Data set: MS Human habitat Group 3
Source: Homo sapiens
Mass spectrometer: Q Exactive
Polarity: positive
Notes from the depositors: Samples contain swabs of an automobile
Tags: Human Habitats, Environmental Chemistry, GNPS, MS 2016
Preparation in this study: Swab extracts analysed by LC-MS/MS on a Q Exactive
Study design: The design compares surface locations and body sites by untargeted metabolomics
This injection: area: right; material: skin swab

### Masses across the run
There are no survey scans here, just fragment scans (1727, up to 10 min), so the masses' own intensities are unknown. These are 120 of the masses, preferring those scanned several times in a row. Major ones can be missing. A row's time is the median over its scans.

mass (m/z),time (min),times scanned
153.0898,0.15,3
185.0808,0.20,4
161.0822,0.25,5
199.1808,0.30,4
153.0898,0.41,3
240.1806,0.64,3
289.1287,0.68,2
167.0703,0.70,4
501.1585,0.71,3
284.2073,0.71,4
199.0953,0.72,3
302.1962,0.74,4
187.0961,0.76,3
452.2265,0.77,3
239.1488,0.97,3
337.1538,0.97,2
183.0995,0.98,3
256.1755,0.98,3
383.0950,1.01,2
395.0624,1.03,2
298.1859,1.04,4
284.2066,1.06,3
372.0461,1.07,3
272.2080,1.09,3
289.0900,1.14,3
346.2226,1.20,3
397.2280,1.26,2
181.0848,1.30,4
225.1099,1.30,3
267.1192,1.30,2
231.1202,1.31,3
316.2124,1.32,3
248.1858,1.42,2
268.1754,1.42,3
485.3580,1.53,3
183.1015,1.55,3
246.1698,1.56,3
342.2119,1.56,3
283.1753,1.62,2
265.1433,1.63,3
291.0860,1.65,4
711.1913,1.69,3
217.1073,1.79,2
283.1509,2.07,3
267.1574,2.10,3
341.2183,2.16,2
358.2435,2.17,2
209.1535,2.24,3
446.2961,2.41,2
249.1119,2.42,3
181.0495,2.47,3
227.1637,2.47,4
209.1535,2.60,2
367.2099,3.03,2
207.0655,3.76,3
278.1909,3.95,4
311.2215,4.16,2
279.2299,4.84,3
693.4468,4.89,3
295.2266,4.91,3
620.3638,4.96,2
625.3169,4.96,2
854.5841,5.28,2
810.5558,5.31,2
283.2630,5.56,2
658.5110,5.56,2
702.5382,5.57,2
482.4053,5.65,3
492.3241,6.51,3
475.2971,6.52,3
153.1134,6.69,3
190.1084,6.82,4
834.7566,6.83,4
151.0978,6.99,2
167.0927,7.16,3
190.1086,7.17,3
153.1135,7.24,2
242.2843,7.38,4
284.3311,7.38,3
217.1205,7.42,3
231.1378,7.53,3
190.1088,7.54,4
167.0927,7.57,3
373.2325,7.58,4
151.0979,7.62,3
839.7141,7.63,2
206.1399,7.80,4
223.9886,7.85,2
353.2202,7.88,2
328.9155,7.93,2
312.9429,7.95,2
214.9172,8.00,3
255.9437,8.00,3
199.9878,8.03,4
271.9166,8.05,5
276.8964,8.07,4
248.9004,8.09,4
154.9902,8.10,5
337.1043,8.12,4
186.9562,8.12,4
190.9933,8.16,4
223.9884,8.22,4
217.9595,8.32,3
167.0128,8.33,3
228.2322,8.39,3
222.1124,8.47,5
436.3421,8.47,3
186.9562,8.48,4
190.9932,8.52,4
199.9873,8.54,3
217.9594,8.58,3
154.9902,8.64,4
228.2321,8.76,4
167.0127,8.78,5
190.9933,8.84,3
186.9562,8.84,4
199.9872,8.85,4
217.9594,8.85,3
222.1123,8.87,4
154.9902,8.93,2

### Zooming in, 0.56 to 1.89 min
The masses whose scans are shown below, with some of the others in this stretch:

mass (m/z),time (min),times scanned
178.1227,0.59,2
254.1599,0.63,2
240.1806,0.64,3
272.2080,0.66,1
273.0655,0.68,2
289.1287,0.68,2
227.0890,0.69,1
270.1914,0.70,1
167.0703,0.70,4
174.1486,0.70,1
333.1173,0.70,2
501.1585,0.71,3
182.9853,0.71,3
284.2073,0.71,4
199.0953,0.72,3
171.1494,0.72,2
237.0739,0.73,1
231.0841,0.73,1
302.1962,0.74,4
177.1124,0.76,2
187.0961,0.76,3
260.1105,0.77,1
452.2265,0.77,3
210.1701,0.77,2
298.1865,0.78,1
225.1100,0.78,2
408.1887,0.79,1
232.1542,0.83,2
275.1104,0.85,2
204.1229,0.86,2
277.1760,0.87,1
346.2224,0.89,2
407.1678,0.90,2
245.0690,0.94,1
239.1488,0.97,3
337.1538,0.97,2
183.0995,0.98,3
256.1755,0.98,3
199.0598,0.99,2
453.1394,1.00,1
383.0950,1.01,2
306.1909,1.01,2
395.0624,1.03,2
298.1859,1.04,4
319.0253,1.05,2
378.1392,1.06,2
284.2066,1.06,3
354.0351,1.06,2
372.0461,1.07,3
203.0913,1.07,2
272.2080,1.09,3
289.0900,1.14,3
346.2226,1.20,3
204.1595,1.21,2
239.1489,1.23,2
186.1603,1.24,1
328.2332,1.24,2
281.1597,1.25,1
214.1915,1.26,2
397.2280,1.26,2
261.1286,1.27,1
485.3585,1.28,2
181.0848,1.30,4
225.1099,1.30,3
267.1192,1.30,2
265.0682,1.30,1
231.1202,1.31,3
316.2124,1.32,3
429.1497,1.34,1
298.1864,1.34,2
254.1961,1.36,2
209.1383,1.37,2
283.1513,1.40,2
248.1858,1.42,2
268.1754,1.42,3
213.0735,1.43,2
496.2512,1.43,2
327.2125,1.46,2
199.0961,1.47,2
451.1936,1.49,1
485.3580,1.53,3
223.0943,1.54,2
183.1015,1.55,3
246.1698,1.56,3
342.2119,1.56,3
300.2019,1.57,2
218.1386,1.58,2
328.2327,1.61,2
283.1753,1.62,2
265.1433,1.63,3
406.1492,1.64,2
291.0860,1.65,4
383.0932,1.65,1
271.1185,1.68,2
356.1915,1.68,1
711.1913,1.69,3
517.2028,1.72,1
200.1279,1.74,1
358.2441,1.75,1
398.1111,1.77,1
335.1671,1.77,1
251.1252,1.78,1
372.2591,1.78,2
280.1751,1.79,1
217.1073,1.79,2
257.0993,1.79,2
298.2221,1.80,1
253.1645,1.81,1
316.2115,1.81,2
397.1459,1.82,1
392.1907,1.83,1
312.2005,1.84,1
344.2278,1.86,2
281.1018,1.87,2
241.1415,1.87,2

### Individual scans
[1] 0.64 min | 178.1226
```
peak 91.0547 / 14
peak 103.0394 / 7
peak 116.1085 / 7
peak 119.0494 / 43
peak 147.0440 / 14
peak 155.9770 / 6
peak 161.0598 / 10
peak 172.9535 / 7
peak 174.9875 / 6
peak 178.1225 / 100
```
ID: Composition C11H16NO+; not identified further.

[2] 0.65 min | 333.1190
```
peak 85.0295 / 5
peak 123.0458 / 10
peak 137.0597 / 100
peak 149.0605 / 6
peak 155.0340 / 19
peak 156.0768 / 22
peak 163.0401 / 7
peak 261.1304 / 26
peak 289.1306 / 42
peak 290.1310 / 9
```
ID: Mass differences fit CO2 to 289.1306. Low-mass fragments fit 156.0768 C6H10N3O2+. Candidate ion formulas, none certain: C15H17N4O5+ 0.24. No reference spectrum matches.

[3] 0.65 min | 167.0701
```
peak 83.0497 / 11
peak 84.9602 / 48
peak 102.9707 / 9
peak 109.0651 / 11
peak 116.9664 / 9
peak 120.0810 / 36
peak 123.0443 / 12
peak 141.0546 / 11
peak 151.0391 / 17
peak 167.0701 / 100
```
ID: Low-mass fragments fit 83.0497 C5H7O+. No confident formula. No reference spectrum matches.

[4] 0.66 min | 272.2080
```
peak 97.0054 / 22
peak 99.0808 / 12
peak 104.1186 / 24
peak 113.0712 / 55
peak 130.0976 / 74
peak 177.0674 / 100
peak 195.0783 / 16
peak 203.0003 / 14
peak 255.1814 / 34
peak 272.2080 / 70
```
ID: Mass differences fit NH3 to 255.1814. Low-mass fragments fit 130.0976 C5H12N3O+, 113.0712 C5H9N2O+, 104.1186 C4H14N3+. No confident formula. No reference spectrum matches.

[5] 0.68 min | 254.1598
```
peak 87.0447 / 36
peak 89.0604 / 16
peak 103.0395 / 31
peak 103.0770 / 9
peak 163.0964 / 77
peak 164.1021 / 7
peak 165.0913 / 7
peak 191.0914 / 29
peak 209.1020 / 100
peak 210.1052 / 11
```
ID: Likely formula C10H20O6 ([M+NH4]+, ion C10H24NO6+).
Peaks: 87.0447 C4H7O2+; 89.0604 C4H9O2+; 103.0395 C4H7O3+; 163.0964 C7H15O4+ (C3H9NO2 lost); 165.0913 C10H13O2+; 191.0914 C8H15O5+; 209.1020 C8H17O6+ (C2H7N lost)

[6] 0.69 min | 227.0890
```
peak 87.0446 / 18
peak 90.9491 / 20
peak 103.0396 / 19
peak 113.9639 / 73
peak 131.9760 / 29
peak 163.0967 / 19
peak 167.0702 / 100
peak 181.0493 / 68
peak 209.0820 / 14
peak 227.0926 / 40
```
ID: Composition C9H16NaO5+; not identified further. This ion alone may not settle the call. Some main peaks are unassigned, so the spectrum may be mixed.

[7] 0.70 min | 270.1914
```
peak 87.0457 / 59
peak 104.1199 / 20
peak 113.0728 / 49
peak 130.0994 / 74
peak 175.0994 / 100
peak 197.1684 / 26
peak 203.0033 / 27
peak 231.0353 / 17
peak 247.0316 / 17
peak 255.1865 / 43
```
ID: Ion formula probably C11H28NO6+. A better scan would help confirm this. Some main peaks are unassigned, so the spectrum may be mixed.

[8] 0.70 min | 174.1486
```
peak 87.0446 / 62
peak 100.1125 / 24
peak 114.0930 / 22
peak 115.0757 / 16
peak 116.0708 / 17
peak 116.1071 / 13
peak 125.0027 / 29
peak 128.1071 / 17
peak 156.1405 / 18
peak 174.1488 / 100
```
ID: Composition C9H20NO2+; not identified further. A better scan would help confirm this.

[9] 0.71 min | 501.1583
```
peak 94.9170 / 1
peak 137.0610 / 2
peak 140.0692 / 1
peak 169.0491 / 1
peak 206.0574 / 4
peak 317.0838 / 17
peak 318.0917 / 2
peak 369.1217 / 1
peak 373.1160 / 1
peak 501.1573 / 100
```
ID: Tentatively COc1cc(OC)c(OC2OC(COC3OCC(O)(CO)C3O)C(O)C(O)C2O)c(OC)c1 or a related isomer (C20H30O13, [M+Na]+). Class: Organooxygen compounds.
Peaks: 169.0491 C8H9O4+; 206.0574 C11H10O4+•; 317.0838 C11H18NaO9+; 501.1573 precursor

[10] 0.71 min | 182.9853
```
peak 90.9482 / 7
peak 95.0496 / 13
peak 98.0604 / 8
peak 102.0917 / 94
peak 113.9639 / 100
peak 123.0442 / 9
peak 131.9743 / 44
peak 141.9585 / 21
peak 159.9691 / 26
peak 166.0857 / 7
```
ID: Probably not a sample metabolite as such: iron adduct ion, FeC5H7N2O2+.

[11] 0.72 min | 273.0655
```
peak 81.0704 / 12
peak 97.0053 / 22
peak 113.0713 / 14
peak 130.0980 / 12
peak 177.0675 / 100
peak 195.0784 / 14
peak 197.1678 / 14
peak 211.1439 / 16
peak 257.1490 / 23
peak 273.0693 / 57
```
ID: Low-mass fragments fit 113.0713 C5H9N2O+, 81.0704 C6H9+. No confident formula. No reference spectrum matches.

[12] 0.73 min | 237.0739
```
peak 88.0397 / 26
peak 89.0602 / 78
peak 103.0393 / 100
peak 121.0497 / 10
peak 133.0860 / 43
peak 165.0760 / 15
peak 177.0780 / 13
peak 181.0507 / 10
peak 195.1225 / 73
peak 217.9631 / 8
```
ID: Low-mass fragments fit 103.0393 C4H7O3+, 89.0602 C4H9O2+, 88.0397 C3H6NO2+. No confident formula. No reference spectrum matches.

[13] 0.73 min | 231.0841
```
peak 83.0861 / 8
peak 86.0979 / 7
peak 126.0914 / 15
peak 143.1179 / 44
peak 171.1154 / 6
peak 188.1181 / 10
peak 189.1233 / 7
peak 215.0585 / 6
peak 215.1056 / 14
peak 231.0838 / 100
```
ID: No confident formula. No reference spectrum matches.

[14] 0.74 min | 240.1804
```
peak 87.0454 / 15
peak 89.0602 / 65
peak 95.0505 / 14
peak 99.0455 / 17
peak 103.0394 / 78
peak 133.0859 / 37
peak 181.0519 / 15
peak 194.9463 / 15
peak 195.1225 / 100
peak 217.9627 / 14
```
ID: Likely 3,6,9,12-Tetraoxatetradecan-1-ol, CCOCCOCCOCCOCCO (C10H22O5, [M+NH4]+). Class: Organooxygen compounds. A better scan would help confirm this.
Peaks: 89.0602 C4H9O2+; 103.0394 C4H7O3+; 195.1225 C8H19O5+ (C2H7N lost)
Candidates for C10H22O5 [M+NH4]+, with the chance of each: 3,6,9,12-Tetraoxatetradecan-1-ol, CCOCCOCCOCCOCCO: 72%; not listed: 28%

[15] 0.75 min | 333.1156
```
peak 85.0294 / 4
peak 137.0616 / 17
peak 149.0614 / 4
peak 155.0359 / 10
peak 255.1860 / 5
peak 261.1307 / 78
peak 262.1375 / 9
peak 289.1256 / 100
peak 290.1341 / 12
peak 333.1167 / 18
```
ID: Tentatively O=C(O)C(=O)OCCOCCOCCOCCOCCO (C12H22O9, [M+Na]+).
Peaks: 85.0294 C4H5O2+; 261.1307 C10H22NaO6+ (C2O3 lost); 289.1256 C11H22NaO7+ (CO2 lost); 333.1167 precursor
Candidates for C12H22O9 [M+Na]+, with the chance of each: O=C(O)C(=O)OCCOCCOCCOCCOCCO: 63%; not listed: 37%

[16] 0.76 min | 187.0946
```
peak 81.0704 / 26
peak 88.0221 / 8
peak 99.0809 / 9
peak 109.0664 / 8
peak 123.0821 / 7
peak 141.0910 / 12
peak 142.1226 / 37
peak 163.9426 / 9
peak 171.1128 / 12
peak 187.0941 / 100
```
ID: No confident formula. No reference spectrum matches.

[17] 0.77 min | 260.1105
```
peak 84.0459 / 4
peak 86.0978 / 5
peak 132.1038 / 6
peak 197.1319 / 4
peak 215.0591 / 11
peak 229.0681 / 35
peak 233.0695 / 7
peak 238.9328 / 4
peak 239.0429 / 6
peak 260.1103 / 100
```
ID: Composition C9H19NNaO6+; not identified further. This ion alone may not settle the call.

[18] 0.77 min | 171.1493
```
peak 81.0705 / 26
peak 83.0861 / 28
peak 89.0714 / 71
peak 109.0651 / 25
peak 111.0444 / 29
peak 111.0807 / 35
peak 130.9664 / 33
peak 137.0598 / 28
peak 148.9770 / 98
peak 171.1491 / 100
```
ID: Ion formula probably C9H19N2O+. Some main peaks are unassigned, so the spectrum may be mixed.

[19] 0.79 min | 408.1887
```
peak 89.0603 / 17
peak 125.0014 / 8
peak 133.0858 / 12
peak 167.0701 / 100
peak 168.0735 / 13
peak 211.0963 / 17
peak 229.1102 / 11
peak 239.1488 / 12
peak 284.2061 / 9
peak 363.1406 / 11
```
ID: Likely formula C17H26O10 ([M+NH4]+, ion C17H30NO10+). A better scan would help confirm this.
Peaks: 89.0603 C4H9O2+; 167.0701 C9H11O3+; 211.0963 C11H15O4+; 229.1102 C14H15NO2+•; 239.1488 C10H23O6+
Candidates for C17H26O10 [M+NH4]+, with the chance of each: COc1cc(CC(O)CO)cc(OC)c1OC1OC(CO)C(O)C(O)C1O: 38%; Todatriol glucoside, COc1cc(CC(O)COC2OC(CO)C(O)C(O)C2O)cc(O)c1OC: 7%; COc1cc(CC(O)COC2OC(CO)C(O)C(O)C2O)cc(OC)c1O: 4%; not listed: 51%

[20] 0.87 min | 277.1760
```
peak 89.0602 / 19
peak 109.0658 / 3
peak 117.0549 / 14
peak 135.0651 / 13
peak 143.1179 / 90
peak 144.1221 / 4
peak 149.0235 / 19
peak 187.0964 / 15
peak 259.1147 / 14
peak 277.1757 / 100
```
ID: Candidate ion formulas, none certain: C12H25N2O5+ 0.92. Top candidate: [M+H]+ of C12H24N2O5. Assuming C12H25N2O5+: assigned product ions: 187.0964 C9H15O4+, 149.0235 C8H5O3+, 143.1179 C7H15N2O+, 135.0651 C5H11O4+, 117.0549 C5H9O3+, 89.0602 C4H9O2+. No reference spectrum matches.

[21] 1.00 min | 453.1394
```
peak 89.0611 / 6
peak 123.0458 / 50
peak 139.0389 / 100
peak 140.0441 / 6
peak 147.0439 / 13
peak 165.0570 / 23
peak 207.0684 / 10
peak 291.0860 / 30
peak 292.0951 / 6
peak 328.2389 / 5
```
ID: [M+H]+ of Catechin 3-O-glucose (C21H24O11); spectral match. OCC1OC(OC2Cc3c(O)cc(O)cc3OC2c2ccc(O)c(O)c2)C(O)C(O)C1O Regioisomers cannot be ruled out by MS2.
Peaks: 139.0389 C7H7O3+; 147.0439 C9H7O2+; 291.0860 C15H15O6+

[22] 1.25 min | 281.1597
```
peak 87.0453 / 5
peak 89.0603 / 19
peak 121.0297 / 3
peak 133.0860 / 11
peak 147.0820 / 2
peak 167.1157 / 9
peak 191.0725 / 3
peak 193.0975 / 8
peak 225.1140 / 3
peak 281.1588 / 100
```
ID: Composition C12H25O7+; not identified further. This ion alone may not settle the call.
Peaks: 89.0603 C4H9O2+; 281.1588 precursor

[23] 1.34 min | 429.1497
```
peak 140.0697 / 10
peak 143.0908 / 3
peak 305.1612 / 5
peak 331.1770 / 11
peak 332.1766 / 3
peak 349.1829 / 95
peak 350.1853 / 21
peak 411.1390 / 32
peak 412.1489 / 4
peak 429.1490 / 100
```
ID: Likely formula C14H31O11P ([M+Na]+, ion C14H31NaO11P+). Class: Organic phosphoric acids and derivatives. This ion alone may not settle the call.
Peaks: 349.1829 C14H30NaO8+ (HPO3 lost); 411.1390 C14H29NaO10P+ (H2O lost); 429.1490 precursor

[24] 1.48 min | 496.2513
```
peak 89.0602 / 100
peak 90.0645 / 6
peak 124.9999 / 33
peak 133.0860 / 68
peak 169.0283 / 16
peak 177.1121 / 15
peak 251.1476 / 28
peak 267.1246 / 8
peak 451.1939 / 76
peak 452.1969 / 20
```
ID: Mass differences fit C2H7N to 451.1939. Low-mass fragments fit 89.0602 C4H9O2+. No confident formula. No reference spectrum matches.

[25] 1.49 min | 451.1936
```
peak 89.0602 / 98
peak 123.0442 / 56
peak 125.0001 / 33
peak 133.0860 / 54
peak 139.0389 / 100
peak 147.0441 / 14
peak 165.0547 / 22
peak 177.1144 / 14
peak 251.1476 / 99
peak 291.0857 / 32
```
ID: Likely formula C16H35O12P ([M+H]+, ion C16H36O12P+).
Peaks: 89.0602 C4H9O2+; 123.0442 C7H7O2+; 125.0001 C2H6O4P+; 139.0389 C7H7O3+; 147.0441 C9H7O2+; 165.0547 C9H9O3+; 291.0857 C8H20O9P+
Candidates for C16H35O12P [M+H]+, with the chance of each: O=P(O)(O)OCCOCCOCCOCCOCCOCCOCCOCCO (in silico): 17%; not listed: 83%

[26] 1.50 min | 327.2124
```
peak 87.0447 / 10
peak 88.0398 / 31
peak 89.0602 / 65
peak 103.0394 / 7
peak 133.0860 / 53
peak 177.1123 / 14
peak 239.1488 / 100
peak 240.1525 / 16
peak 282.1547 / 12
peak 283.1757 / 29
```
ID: Likely formula C13H27NO7 ([M+NH4]+, ion C13H31N2O7+).
Peaks: 87.0447 C4H7O2+; 88.0398 C3H6NO2+; 89.0602 C4H9O2+; 103.0394 C4H7O3+; 177.1123 C8H17O4+; 239.1488 C10H23O6+ (C3H8N2O lost); 282.1547 C11H24NO7+ (C2H7N lost); 283.1757 C12H27O7+ (CH4N2 lost)

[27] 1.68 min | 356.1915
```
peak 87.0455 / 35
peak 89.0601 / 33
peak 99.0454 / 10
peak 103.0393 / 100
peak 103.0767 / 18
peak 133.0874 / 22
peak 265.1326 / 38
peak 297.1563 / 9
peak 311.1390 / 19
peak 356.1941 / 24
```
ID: Composition C14H30NO9+; not identified further.
Peaks: 89.0601 C4H9O2+; 103.0393 C4H7O3+; 265.1326 C14H19NO4+•; 297.1563 C12H25O8+ (C2H5NO lost); 356.1941 precursor

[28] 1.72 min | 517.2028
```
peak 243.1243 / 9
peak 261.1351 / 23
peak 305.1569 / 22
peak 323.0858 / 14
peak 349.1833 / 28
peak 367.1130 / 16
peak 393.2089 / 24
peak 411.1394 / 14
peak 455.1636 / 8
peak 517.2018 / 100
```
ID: Likely formula C18H39O13P ([M+Na]+, ion C18H39NaO13P+). Class: Organic phosphoric acids and derivatives.
Peaks: 243.1243 C12H19O5+; 261.1351 C12H21O6+; 305.1569 C12H26NaO7+; 323.0858 C10H21NaO8P+; 349.1833 C14H30NaO8+; 367.1130 C12H25NaO9P+; 393.2089 C16H34NaO9+; 411.1394 C14H29NaO10P+; 455.1636 C16H33NaO11P+ (C2H6O2 lost); 517.2018 precursor
Candidates for C18H39O13P [M+Na]+, with the chance of each: O=P(O)(O)OCCOCCOCCOCCOCCOCCOCCOCCOCCO (in silico): 14%; not listed: 86%

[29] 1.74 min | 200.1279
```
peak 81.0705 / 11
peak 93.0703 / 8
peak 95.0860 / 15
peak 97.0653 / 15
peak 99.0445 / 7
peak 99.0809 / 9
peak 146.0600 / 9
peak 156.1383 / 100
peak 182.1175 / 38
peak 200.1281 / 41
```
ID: Composition C10H18NO3+; not identified further.
Peaks: 81.0705 C6H9+; 93.0703 C7H9+; 95.0860 C7H11+; 97.0653 C6H9O+; 99.0445 C5H7O2+; 99.0809 C6H11O+; 156.1383 C9H18NO+ (CO2 lost); 182.1175 C10H16NO2+ (H2O lost); 200.1281 precursor

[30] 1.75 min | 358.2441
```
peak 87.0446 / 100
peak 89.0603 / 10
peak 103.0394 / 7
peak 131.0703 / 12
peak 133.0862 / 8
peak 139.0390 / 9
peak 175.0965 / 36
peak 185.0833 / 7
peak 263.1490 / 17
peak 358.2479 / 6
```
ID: Low-mass fragments fit 103.0394 C4H7O3+, 89.0603 C4H9O2+, 87.0446 C4H7O2+. No confident formula. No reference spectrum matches.

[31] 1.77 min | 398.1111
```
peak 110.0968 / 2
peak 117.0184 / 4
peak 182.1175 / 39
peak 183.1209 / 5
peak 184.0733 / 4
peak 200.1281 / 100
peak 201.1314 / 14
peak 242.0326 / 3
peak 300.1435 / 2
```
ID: Candidate ion formulas, none certain: C14H24NO10S+ 0.80. Assuming C14H24NO10S+: fragment formulas: 200.1281 C10H18NO3+, 182.1175 C10H16NO2+. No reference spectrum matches.

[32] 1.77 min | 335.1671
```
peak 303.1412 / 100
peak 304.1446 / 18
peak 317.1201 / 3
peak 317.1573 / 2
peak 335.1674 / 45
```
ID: Mass differences fit CH4O to 303.1412. Candidate ion formulas, none certain: C19H27O3S+ 0.27. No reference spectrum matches.

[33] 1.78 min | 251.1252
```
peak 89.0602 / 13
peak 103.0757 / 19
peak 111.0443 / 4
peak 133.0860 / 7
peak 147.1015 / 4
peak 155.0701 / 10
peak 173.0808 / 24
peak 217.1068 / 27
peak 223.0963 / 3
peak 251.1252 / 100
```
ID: Likely formula C12H20O4 ([M+Na]+, ion C12H20NaO4+). A better scan would help confirm this.
Peaks: 89.0602 C4H9O2+; 103.0757 C5H11O2+; 111.0443 C6H7O2+; 147.1015 C7H15O3+; 155.0701 C8H11O3+ (C4H9NaO lost); 173.0808 C8H13O4+ (C4H7Na lost); 251.1252 precursor

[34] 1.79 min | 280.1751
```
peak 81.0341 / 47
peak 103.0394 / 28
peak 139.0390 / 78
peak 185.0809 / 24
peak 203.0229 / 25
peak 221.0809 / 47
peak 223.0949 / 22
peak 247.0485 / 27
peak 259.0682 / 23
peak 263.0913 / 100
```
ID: Ion formula probably C12H26NO6+. This ion alone may not settle the call. Some main peaks are unassigned, so the spectrum may be mixed.

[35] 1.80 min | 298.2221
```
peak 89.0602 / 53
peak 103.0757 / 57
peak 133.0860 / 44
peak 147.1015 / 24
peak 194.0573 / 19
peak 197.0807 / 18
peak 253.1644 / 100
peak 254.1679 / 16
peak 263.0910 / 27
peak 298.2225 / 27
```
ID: Likely formula C13H28O6 ([M+NH4]+, ion C13H32NO6+).
Peaks: 89.0602 C4H9O2+; 103.0757 C5H11O2+; 147.1015 C7H15O3+; 253.1644 C11H25O6+ (C2H7N lost); 298.2225 precursor

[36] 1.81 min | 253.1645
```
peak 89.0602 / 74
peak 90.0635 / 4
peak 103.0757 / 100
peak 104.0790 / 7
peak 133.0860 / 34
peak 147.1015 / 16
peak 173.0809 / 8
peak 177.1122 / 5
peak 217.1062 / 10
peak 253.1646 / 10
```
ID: Likely 2,5,8,11,14-Pentaoxahexadecan-16-ol, COCCOCCOCCOCCOCCO (C11H24O6, [M+H]+). Class: Organooxygen compounds.
Peaks: 89.0602 C4H9O2+; 103.0757 C5H11O2+ from *CCOCCOC; 147.1015 C7H15O3+ from *CCOCCOCCOC; 173.0809 C8H13O4+; 177.1122 C8H17O4+ (C3H8O2 lost); 253.1646 precursor
Candidates for C11H24O6 [M+H]+, with the chance of each: 2,5,8,11,14-Pentaoxahexadecan-16-ol, COCCOCCOCCOCCOCCO: 83%; not listed: 17%

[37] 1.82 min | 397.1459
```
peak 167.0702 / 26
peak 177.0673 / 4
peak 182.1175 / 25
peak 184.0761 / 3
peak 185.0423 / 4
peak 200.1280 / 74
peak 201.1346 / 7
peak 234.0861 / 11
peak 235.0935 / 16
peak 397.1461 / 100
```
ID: Composition C17H26NaO9+; not identified further. A better scan would help confirm this.

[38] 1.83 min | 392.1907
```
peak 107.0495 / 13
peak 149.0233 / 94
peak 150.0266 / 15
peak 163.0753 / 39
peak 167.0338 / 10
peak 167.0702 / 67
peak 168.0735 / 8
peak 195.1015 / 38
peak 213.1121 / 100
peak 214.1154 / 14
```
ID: Tentatively Dihydrosyringin, COc1cc(CCCO)cc(OC)c1OC1OC(CO)C(O)C(O)C1O or a related isomer (C17H26O9, [M+NH4]+). Class: Organooxygen compounds.
Peaks: 107.0495 C7H7O+; 149.0233 C8H5O3+; 163.0753 C10H11O2+; 167.0338 C8H7O4+; 167.0702 C9H11O3+; 195.1015 C11H15O3+; 213.1121 C11H17O4+

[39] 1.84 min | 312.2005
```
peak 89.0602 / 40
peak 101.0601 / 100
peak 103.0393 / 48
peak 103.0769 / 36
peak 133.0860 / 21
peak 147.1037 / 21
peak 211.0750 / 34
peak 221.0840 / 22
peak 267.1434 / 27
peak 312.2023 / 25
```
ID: Ion formula probably C13H30NO7+. A better scan would help confirm this.
Peaks: 89.0602 C4H9O2+; 101.0601 C5H9O2+; 103.0393 C4H7O3+; 267.1434 C11H23O7+ (C2H7N lost); 312.2023 precursor

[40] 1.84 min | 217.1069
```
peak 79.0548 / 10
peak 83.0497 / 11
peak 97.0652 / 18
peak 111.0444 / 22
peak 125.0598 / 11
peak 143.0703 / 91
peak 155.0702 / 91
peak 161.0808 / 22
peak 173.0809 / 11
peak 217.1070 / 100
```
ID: Likely formula C10H16O5 ([M+H]+, ion C10H17O5+).
Peaks: 79.0548 C6H7+; 83.0497 C5H7O+; 97.0652 C6H9O+; 111.0444 C6H7O2+; 125.0598 C7H9O2+ (C3H8O3 lost); 143.0703 C7H11O3+ (C3H6O2 lost); 155.0702 C8H11O3+ (C2H6O2 lost); 161.0808 C7H13O4+ (C3H4O lost); 173.0809 C8H13O4+ (C2H4O lost); 217.1070 precursor
Candidates, with the chance of each: Lactone G (AA-DEG), O=C1CCCCC(=O)OCCOCCO1 as [M+H]+: 29%; bis(2-hydroxyethyl) hexanedioate, O=C(CCCCC(=O)OCCO)OCCO as [M+H-H2O]+: 5%; not listed: 66%

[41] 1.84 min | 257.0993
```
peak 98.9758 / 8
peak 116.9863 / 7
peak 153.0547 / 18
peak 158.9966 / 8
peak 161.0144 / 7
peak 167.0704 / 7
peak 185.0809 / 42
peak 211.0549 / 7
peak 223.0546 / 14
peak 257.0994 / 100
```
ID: No confident formula. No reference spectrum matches.

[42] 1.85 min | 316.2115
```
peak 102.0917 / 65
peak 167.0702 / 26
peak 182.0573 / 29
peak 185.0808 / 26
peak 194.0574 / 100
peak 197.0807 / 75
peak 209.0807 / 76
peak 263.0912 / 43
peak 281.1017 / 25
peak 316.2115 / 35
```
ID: Ion formula probably C16H30NO5+. A better scan would help confirm this. Some main peaks are unassigned, so the spectrum may be mixed.

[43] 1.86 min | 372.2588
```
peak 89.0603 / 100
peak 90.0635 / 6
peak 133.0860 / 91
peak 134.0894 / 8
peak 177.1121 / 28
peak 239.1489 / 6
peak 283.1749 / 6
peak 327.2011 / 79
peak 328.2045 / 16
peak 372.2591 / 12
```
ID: Likely formula C16H34O8 ([M+NH4]+, ion C16H38NO8+). Class: Organooxygen compounds.
Peaks: 89.0603 C4H9O2+; 177.1121 C8H17O4+; 239.1489 C10H23O6+; 283.1749 C12H27O7+ (C4H11NO lost); 327.2011 C14H31O8+ (C2H7N lost); 372.2591 precursor

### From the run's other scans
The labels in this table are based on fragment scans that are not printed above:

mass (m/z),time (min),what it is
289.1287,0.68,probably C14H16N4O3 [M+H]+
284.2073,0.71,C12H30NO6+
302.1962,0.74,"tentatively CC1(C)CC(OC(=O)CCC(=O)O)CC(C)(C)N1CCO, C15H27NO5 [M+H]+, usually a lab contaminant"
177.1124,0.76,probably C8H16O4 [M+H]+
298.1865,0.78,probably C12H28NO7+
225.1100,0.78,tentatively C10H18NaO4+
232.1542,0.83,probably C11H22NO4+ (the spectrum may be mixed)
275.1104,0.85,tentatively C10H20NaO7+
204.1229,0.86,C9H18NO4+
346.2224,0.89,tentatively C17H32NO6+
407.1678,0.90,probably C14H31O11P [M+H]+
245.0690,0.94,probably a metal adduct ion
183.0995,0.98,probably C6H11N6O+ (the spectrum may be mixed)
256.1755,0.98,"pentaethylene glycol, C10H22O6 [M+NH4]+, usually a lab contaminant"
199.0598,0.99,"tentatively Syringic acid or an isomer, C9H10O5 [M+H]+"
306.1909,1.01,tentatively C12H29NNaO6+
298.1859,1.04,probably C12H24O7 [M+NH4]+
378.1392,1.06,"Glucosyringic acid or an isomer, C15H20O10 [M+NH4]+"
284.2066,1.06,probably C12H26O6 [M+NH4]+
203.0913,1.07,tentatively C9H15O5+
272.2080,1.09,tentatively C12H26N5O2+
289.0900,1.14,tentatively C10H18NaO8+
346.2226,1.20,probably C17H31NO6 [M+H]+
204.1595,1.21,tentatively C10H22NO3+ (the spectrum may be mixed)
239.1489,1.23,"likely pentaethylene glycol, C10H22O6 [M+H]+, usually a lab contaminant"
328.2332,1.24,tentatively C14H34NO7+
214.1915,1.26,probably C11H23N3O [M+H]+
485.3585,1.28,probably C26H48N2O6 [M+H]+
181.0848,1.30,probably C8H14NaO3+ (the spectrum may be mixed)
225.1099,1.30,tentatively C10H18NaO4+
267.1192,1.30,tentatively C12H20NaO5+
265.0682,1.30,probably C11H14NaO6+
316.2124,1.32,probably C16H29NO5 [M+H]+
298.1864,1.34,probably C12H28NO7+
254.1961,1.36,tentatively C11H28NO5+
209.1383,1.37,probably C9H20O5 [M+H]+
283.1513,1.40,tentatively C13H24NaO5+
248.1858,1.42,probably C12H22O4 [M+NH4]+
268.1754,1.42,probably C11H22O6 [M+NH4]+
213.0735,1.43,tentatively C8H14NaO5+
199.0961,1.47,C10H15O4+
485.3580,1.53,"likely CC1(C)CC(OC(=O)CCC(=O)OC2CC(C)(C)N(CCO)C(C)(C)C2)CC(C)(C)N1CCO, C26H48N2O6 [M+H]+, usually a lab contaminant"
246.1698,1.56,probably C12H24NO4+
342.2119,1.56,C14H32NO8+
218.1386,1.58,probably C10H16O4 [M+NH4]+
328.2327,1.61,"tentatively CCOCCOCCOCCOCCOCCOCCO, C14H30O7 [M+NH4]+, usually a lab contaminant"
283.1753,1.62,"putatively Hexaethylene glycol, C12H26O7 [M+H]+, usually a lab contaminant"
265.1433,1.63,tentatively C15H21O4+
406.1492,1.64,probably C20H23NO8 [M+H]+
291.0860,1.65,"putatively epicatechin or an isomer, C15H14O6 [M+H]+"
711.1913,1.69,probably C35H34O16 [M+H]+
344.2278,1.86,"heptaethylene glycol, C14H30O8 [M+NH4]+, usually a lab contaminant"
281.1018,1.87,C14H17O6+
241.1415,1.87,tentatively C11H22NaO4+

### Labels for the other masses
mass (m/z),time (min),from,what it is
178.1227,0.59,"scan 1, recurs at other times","probably C11H16NO+ (perhaps background, or a peak's tail)"
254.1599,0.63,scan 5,probably C10H20O6 [M+NH4]+
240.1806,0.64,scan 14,"likely 3,6,9,12-Tetraoxatetradecan-1-ol, C10H22O5 [M+NH4]+, usually a lab contaminant"
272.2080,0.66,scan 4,unlabelled
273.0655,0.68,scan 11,unlabelled
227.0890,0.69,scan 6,probably C9H16NaO5+ (the spectrum may be mixed)
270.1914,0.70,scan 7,tentatively C11H28NO6+ (the spectrum may be mixed)
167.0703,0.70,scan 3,unlabelled
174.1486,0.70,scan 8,probably C9H20NO2+
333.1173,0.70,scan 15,"tentatively O=C(O)C(=O)OCCOCCOCCOCCOCCO, C12H22O9 [M+Na]+, usually a lab contaminant"
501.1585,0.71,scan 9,"tentatively COc1cc(OC)c(OC2OC(COC3OCC(O)(CO)C3O)C(O)C(O)C2O)c(OC)c1 or an isomer, C20H30O13 [M+Na]+"
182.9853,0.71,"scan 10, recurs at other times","probably an iron adduct ion (perhaps background, or a peak's tail)"
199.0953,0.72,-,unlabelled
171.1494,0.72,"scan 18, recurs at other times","tentatively C9H19N2O+ (the spectrum may be mixed) (perhaps background, or a peak's tail)"
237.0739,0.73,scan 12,unlabelled
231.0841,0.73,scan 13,unlabelled
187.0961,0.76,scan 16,unlabelled
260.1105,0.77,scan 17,probably C9H19NNaO6+
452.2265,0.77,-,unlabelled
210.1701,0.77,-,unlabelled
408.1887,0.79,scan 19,probably C17H26O10 [M+NH4]+
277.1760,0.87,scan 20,unlabelled
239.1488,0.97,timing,"probably [M+H]+ of the molecule that gives 256.1755 (pentaethylene glycol), usually a lab contaminant"
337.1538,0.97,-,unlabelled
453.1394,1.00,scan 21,"putatively Catechin 3-O-glucose or an isomer, C21H24O11 [M+H]+"
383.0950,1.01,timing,probably [M+Na]+ of the molecule that gives 378.1392 (Glucosyringic acid or an isomer)
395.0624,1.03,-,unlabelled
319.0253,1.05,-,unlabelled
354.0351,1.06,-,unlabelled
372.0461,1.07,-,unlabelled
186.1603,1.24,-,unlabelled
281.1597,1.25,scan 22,probably C12H25O7+
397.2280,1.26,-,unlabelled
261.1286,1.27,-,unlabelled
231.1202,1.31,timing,probably [M+Na]+ of the molecule that gives 209.1383 (C9H20O5)
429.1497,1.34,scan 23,probably C14H31O11P [M+Na]+
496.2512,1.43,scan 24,unlabelled
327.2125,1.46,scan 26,probably C13H27NO7 [M+NH4]+
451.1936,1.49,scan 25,probably C16H35O12P [M+H]+
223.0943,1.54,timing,probably [M+Na]+ of the molecule that gives 218.1386 (C10H16O4)
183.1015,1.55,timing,probably [M+H-H2O]+ of the molecule that gives 218.1386 (C10H16O4)
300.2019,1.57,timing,"probably [M+NH4]+ of the molecule that gives 283.1753 (putatively Hexaethylene glycol), usually a lab contaminant"
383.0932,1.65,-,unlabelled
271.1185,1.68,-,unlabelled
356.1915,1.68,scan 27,C14H30NO9+
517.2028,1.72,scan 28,probably C18H39O13P [M+Na]+
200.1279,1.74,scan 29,C10H18NO3+
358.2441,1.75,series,"probably an ethoxylated polymer, one of a series 44.026 Da apart in neutral mass"
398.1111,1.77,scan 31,unlabelled
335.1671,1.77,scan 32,unlabelled
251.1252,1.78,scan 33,probably C12H20O4 [M+Na]+
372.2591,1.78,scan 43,"probably C16H34O8 [M+NH4]+, in a PEG-type series, so probably a contaminant"
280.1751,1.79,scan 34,tentatively C12H26NO6+ (the spectrum may be mixed)
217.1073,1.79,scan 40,probably C10H16O5 [M+H]+
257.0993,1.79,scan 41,unlabelled
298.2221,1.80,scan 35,"probably C13H28O6 [M+NH4]+, in a PEG-type series, so probably a contaminant"
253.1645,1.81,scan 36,"likely 2,5,8,11,14-Pentaoxahexadecan-16-ol, C11H24O6 [M+H]+, usually a lab contaminant"
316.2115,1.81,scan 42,tentatively C16H30NO5+ (the spectrum may be mixed)
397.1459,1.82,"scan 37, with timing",probably [M+Na]+ of the molecule that gives 392.1907 (tentatively Dihydrosyringin or an isomer)
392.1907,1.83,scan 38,"tentatively Dihydrosyringin or an isomer, C17H26O9 [M+NH4]+"
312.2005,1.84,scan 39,tentatively C13H30NO7+

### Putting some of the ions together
- At 0.98 min, 2 masses probably come from one molecule, pentaethylene glycol (C10H22O6), usually a lab contaminant: 256.1755 [M+NH4]+ and 239.1488 [M+H]+.
- At 1.06 min, 2 masses probably come from one molecule, Glucosyringic acid or an isomer (C15H20O10): 378.1392 [M+NH4]+ and 383.0950 [M+Na]+.
- At 1.37 min, 2 masses probably come from one molecule, C9H20O5: 209.1383 [M+H]+ and 231.1202 [M+Na]+.
- At 1.58 min, 3 masses probably come from one molecule, C10H16O4: 218.1386 [M+NH4]+, 223.0943 [M+Na]+ and 183.1015 [M+H-H2O]+.
- At 1.62 min, 2 masses probably come from one molecule, putatively Hexaethylene glycol (C12H26O7), usually a lab contaminant: 283.1753 [M+H]+ and 300.2019 [M+NH4]+.
- At 1.83 min, 2 masses probably come from one molecule, tentatively Dihydrosyringin or an isomer (C17H26O9): 392.1907 [M+NH4]+ and 397.1459 [M+Na]+.